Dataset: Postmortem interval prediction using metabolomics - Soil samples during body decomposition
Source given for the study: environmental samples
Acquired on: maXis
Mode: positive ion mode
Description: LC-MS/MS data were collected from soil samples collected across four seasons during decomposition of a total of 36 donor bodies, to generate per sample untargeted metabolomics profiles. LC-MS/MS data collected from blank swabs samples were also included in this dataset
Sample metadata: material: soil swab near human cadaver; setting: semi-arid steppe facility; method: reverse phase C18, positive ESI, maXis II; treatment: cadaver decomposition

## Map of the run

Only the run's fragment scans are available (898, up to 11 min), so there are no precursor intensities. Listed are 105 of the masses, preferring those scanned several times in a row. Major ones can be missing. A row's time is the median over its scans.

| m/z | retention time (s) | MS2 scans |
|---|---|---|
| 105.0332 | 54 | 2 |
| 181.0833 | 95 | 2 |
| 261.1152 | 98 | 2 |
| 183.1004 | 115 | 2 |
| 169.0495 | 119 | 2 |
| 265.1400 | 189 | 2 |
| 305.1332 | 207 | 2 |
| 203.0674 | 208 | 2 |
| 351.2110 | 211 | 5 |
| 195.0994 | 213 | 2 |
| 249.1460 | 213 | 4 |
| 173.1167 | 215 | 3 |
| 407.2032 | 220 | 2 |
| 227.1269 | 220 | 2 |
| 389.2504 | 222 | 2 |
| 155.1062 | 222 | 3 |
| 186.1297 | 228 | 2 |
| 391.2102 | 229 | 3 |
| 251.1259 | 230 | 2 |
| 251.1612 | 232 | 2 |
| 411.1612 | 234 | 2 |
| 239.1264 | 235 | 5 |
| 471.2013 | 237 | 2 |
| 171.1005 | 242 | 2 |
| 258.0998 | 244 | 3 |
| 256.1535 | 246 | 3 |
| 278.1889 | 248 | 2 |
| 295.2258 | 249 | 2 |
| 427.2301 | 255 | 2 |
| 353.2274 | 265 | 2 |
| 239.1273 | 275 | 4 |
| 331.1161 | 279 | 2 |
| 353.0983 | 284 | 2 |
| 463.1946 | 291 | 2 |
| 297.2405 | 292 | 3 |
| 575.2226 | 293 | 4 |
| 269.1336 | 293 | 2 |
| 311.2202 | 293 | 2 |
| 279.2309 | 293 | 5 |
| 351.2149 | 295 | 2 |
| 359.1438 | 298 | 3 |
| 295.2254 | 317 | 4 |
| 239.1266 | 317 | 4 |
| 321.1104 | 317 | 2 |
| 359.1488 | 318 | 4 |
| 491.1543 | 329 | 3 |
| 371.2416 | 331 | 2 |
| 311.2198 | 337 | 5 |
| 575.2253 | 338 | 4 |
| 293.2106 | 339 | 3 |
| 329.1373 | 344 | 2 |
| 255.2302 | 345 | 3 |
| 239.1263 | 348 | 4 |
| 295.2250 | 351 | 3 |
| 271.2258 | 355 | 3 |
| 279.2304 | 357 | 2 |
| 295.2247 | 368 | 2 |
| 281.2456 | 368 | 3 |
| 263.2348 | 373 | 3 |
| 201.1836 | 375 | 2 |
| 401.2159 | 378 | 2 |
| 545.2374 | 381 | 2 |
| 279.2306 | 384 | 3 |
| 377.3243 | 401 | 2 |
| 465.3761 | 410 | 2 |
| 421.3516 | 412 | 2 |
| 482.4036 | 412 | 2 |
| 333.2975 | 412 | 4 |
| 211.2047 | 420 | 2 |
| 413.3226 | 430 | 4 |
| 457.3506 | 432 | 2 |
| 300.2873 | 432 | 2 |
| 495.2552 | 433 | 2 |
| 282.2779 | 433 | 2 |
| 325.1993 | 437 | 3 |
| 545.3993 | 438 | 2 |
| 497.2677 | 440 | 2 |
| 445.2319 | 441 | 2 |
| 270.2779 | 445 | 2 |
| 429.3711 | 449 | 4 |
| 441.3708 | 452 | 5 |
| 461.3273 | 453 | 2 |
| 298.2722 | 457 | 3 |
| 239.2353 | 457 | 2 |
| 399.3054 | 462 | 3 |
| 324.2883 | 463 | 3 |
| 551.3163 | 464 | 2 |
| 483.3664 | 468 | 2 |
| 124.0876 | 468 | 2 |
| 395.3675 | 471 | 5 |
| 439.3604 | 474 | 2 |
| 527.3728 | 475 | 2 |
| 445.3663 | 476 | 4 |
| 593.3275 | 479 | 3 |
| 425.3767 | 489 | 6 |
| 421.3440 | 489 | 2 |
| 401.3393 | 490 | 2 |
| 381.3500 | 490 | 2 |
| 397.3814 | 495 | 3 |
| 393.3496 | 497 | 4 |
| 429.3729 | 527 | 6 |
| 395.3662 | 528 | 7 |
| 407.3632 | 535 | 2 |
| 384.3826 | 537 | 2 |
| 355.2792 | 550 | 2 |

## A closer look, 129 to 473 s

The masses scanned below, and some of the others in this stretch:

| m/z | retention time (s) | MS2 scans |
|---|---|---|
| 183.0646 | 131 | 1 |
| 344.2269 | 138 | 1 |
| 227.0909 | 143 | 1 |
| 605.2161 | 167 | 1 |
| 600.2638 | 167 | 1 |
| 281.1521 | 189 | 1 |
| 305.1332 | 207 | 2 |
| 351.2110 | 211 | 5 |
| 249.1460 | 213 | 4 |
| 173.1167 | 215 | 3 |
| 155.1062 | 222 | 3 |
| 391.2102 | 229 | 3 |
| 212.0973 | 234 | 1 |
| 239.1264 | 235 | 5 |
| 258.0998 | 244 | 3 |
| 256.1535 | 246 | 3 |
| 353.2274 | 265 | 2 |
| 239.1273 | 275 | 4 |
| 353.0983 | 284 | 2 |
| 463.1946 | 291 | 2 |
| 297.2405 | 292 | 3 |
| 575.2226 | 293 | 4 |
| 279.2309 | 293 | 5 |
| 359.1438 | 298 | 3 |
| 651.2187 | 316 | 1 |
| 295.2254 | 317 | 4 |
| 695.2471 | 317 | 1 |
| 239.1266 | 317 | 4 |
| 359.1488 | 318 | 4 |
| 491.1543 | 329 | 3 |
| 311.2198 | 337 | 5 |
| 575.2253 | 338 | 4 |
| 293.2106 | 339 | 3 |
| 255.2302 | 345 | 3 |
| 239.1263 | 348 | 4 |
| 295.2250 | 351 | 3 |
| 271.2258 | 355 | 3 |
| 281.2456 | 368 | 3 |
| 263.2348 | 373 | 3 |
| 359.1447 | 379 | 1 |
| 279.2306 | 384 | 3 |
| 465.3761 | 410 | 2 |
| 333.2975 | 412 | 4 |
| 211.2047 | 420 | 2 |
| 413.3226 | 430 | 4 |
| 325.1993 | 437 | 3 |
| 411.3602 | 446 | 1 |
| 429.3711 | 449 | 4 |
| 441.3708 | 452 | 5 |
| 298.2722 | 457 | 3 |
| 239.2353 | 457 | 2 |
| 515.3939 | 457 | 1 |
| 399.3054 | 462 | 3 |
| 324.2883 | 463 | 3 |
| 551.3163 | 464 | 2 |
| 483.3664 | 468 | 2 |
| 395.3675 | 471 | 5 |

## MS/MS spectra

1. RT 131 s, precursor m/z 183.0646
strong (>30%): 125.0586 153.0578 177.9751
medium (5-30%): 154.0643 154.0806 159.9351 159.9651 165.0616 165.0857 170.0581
Ion formula probably C9H11O4+.

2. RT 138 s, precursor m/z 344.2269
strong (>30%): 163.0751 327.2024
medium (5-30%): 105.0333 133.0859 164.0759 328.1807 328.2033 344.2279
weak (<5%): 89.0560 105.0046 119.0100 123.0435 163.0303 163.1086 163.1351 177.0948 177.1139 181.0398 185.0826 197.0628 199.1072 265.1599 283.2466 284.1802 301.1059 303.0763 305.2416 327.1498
C14H30O8, seen as [M+NH4]+; assigned to heptaethylene glycol, OCCOCCOCCOCCOCCOCCOCCO. Estimated probability 0.93.
Candidates for C14H30O8 [M+NH4]+, with the chance of each: heptaethylene glycol, OCCOCCOCCOCCOCCOCCOCCO (0.93); other (0.07)
Peaks: m/z 105.0333 C7H5O+; m/z 133.0859 C6H13O3+ (piece *CCOCCOCCO); m/z 163.0751 C10H11O2+; m/z 177.1139 C8H17O4+ (piece *CCOCCOCCOCCO); m/z 327.2024 C14H31O8+; m/z 344.2279 C14H34NO8+ (precursor)

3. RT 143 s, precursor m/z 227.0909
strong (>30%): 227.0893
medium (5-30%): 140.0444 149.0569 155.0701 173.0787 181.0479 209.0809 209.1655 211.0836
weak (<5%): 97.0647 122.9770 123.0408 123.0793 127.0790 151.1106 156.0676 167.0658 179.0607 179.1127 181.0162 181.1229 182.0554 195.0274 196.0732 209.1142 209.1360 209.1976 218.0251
Composition C11H15O5+; not identified further. Estimated probability 0.92.
Candidates for C11H14O5 [M+H]+, with the chance of each: COc1cc(C(=O)CCO)cc(OC)c1O (0.29); other (0.71)
Peaks: m/z 97.0647 C6H9O+; m/z 123.0793 C8H11O+; m/z 155.0701 C8H11O3+; m/z 173.0787 C8H13O4+; m/z 181.0479 C9H9O4+; m/z 209.0809 C11H13O4+; m/z 227.0893 C11H15O5+ (precursor)

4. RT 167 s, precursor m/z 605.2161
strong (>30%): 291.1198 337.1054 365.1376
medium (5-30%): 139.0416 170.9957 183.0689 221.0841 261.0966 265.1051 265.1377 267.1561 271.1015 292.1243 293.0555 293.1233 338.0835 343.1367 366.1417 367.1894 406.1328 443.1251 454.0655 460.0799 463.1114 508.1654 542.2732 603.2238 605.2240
[M+Na]+ of C28H38O13; a weak lead is Lyoniresinol 9'-glucoside, COc1cc(C2c3c(cc(OC)c(O)c3OC)CC(CO)C2COC2OC(CO)C(O)C(O)C2O)cc(OC)c1O or something close to it. This ion alone may not settle the call. Estimated probability 0.69.
Peaks: m/z 271.1015 C9H19O9+; m/z 337.1054 C18H18NaO5+; m/z 605.2240 C28H38NaO13+ (precursor)

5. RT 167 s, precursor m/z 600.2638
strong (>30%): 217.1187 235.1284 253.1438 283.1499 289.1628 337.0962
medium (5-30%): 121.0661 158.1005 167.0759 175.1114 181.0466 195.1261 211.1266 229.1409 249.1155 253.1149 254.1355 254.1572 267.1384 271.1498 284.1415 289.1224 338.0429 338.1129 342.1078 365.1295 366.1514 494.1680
Comes out with scan 4, and the two masses fit one molecule, C28H38O13, as [M+Na]+ there and [M+NH4]+ here. So this ion is probably C28H42NO13+.
Peaks: m/z 121.0661 C8H9O+; m/z 175.1114 C12H15O+; m/z 229.1409 C12H21O4+; m/z 253.1438 C14H21O4+; m/z 254.1572 C10H24NO6+; m/z 267.1384 C18H19O2+; m/z 271.1498 C21H19+; m/z 283.1499 C22H19+; m/z 284.1415 C21H18N+; m/z 289.1224 C20H17O2+; m/z 289.1628 C14H25O6+; m/z 337.0962 C9H21O13+; m/z 365.1295 C11H25O13+

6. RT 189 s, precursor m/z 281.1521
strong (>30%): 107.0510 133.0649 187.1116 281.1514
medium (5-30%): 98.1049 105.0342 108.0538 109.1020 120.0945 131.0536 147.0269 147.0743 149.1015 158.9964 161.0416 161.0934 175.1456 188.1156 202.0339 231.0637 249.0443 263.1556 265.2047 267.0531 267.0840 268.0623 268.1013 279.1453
Composition C19H21O2+; not identified further. This ion alone may not settle the call. Estimated probability 0.93.
Peaks: m/z 105.0342 C7H5O+; m/z 107.0510 C7H7O+; m/z 109.1020 C8H13+; m/z 133.0649 C9H9O+; m/z 187.1116 C13H15O+

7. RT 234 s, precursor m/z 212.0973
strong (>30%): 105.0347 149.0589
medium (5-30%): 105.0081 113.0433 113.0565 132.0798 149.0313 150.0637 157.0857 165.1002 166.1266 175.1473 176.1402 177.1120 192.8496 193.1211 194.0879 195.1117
Ion formula probably C11H15O4+. What was isolated is the M+1 isotope of that ion. Estimated probability 0.57.

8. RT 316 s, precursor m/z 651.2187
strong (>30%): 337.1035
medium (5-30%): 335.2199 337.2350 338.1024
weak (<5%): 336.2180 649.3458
Composition C36H36NaO10+; not identified further. Estimated probability 0.98.

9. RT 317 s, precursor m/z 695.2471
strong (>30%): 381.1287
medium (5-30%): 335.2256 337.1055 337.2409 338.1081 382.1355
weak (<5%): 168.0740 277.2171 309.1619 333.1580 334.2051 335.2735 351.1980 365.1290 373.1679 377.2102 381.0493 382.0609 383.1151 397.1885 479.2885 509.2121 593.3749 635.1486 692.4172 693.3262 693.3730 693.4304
Tentative formulas, best first: C40H39O11+ 0.18; C28H43N2O18+ 0.14.

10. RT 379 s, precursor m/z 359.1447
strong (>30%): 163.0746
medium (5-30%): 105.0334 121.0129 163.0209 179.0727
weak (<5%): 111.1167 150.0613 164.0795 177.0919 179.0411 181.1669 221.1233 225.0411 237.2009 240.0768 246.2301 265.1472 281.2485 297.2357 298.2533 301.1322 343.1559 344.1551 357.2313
Likely formula C20H22O6 ([M+H]+, ion C20H23O6+). Estimated probability 0.86. Likely class: Benzene and substituted derivatives. A better scan would help confirm this.
Peaks: m/z 105.0334 C7H5O+; m/z 121.0129 C3H5O5+; m/z 163.0746 C10H11O2+; m/z 177.0919 C11H13O2+

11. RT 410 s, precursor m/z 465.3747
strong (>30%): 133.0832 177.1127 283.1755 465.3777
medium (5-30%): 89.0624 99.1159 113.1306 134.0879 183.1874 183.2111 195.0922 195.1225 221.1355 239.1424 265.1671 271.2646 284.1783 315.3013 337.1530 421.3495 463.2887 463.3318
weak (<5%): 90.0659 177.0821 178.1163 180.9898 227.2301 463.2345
Likely formula C25H52O7 ([M+H]+, ion C25H53O7+). Estimated probability 0.94. Likely class: Organooxygen compounds.
Candidates for C25H52O7 [M+H]+, with the chance of each: CCCCCCCCCCCCCOCCOCCOCCOCCOCCOCCO (0.21); CC(C)CCCCCCCCCCOCCOCCOCCOCCOCCOCCO (0.12); other (0.67)
Peaks: m/z 99.1159 C7H15+; m/z 113.1306 C8H17+; m/z 183.2111 C13H27+; m/z 195.1225 C8H19O5+; m/z 265.1671 C12H25O6+; m/z 271.2646 C17H35O2+; m/z 283.1755 C12H27O7+; m/z 315.3013 C23H39+; m/z 421.3495 C23H49O6+; m/z 465.3777 C25H53O7+ (precursor)

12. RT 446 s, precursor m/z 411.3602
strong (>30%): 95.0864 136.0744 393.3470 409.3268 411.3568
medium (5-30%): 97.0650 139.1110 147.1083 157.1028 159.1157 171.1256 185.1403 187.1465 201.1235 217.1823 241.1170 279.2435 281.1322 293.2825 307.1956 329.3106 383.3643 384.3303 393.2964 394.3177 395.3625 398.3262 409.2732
Neutral losses: CO to 383.3643. Small ions: 95.0864 C7H11+. Tentative formulas, best first: C24H47N2O3+ 0.22.

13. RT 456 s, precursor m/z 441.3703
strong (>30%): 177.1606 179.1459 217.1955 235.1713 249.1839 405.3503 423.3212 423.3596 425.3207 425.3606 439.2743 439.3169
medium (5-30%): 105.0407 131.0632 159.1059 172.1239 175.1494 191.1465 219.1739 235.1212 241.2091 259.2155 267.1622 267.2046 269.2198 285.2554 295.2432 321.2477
Ion formula probably C30H49O2+. Much of the strong signal is not assigned to this ion.

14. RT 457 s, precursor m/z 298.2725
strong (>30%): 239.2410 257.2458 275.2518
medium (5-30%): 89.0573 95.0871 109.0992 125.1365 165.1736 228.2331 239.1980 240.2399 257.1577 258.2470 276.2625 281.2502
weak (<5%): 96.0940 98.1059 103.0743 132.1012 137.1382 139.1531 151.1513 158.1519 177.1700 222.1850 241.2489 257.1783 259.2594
Ion formula probably C18H36NO2+. A better scan would help confirm this.

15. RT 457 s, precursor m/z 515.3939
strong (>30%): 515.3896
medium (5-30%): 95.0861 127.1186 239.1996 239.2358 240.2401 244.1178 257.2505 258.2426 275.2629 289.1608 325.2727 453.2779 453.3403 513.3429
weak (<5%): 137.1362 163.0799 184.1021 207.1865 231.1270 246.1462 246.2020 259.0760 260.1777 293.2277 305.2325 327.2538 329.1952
Small ions: 95.0861 C7H11+.

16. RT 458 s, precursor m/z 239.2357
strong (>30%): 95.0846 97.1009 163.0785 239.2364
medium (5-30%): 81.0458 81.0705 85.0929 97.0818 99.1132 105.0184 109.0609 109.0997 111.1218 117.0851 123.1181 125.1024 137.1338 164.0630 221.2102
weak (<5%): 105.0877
Likely formula C16H30O ([M+H]+, ion C16H31O+). Estimated probability 0.71.
Peaks: m/z 81.0705 C6H9+; m/z 95.0846 C7H11+; m/z 97.1009 C7H13+; m/z 109.0997 C8H13+; m/z 123.1181 C9H15+; m/z 137.1338 C10H17+; m/z 239.2364 C16H31O+ (precursor)

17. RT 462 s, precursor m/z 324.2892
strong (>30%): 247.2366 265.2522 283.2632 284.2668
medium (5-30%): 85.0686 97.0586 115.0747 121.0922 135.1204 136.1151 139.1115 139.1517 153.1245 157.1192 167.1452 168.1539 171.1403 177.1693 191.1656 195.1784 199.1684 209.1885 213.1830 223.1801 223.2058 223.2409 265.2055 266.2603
Ion formula probably C20H38NO2+.

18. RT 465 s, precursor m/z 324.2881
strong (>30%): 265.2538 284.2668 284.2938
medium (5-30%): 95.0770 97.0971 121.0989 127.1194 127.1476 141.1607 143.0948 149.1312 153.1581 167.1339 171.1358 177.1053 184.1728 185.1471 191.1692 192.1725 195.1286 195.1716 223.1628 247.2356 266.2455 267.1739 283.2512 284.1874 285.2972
Ion formula probably C20H38NO2+.

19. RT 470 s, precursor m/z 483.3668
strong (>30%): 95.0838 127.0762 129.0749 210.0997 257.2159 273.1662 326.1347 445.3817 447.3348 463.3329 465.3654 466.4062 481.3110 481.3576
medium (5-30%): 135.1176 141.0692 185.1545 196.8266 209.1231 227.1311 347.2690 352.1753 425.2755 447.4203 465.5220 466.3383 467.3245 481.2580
Neutral losses: NH3 to 466.3383. Small ions: 135.1176 C10H15+.

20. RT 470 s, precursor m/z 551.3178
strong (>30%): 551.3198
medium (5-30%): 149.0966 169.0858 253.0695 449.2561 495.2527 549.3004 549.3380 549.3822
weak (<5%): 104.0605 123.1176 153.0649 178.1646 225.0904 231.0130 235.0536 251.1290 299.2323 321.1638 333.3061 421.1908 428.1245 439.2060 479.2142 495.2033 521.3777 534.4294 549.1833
Neutral losses: C4H8 to 495.2527. Small ions: 123.1176 C9H15+.

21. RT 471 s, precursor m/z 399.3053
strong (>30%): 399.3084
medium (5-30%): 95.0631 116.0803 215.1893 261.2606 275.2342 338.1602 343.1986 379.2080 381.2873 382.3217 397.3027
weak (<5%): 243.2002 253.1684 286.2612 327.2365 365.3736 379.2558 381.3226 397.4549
Ion formula probably C23H43O5+. A better scan would help confirm this.

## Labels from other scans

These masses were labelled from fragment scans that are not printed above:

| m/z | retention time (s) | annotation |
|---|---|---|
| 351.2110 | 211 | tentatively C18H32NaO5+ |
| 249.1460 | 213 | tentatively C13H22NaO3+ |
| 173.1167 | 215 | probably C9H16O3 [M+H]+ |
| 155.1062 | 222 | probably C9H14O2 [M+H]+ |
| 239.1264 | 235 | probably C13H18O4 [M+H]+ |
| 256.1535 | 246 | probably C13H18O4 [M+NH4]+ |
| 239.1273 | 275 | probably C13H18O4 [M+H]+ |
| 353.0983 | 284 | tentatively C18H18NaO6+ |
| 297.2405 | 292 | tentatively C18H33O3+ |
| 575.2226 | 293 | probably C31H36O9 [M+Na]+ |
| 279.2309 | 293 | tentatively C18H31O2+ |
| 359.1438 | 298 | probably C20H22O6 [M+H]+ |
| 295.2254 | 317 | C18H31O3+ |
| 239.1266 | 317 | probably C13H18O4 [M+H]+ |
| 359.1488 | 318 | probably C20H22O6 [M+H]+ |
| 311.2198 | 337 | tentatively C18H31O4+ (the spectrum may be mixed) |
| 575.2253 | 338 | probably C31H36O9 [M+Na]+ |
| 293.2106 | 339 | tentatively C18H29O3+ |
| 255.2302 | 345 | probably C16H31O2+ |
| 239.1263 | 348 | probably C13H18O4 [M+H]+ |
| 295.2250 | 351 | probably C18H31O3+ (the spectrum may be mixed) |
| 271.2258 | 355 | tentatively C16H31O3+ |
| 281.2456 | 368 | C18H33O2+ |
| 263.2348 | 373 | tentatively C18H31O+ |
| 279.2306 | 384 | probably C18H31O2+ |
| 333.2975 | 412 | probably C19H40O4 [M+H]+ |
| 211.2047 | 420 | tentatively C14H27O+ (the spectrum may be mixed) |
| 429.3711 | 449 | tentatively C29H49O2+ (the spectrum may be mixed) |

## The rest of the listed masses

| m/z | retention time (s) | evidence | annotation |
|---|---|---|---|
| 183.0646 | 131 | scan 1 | tentatively C9H11O4+ |
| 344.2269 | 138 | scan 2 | heptaethylene glycol, C14H30O8 [M+NH4]+, usually a lab contaminant |
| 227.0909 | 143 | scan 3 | C11H15O5+ |
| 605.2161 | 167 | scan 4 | tentatively Lyoniresinol 9'-glucoside or an isomer, C28H38O13 [M+Na]+ |
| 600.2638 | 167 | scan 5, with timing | probably [M+NH4]+ of the molecule that gives 605.2161 (tentatively Lyoniresinol 9'-glucoside or an isomer) |
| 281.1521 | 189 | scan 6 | probably C19H21O2+ |
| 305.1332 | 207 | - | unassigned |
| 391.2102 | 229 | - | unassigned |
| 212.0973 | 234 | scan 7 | perhaps an isotope peak of C11H15O4+ |
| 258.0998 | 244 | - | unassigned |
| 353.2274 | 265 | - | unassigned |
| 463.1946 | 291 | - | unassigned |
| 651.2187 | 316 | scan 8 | C36H36NaO10+ |
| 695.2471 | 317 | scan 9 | unassigned |
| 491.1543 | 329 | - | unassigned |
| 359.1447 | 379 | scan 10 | probably C20H22O6 [M+H]+ |
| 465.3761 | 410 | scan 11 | probably C25H52O7 [M+H]+ |
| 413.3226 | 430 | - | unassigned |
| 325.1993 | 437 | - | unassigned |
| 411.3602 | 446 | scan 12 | unassigned |
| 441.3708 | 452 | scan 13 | tentatively C30H49O2+ (the spectrum may be mixed) |
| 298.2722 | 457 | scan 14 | tentatively C18H36NO2+ |
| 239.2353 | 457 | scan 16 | probably C16H30O [M+H]+ |
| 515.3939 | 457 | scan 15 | unassigned |
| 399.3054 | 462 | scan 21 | tentatively C23H43O5+ |
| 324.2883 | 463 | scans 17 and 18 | tentatively C20H38NO2+ |
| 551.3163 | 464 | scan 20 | unassigned |
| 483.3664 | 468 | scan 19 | unassigned |
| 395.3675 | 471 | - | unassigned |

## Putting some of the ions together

- At 167 s, 2 masses probably come from one molecule, tentatively Lyoniresinol 9'-glucoside or an isomer (C28H38O13): 605.2161 [M+Na]+ and 600.2638 [M+NH4]+.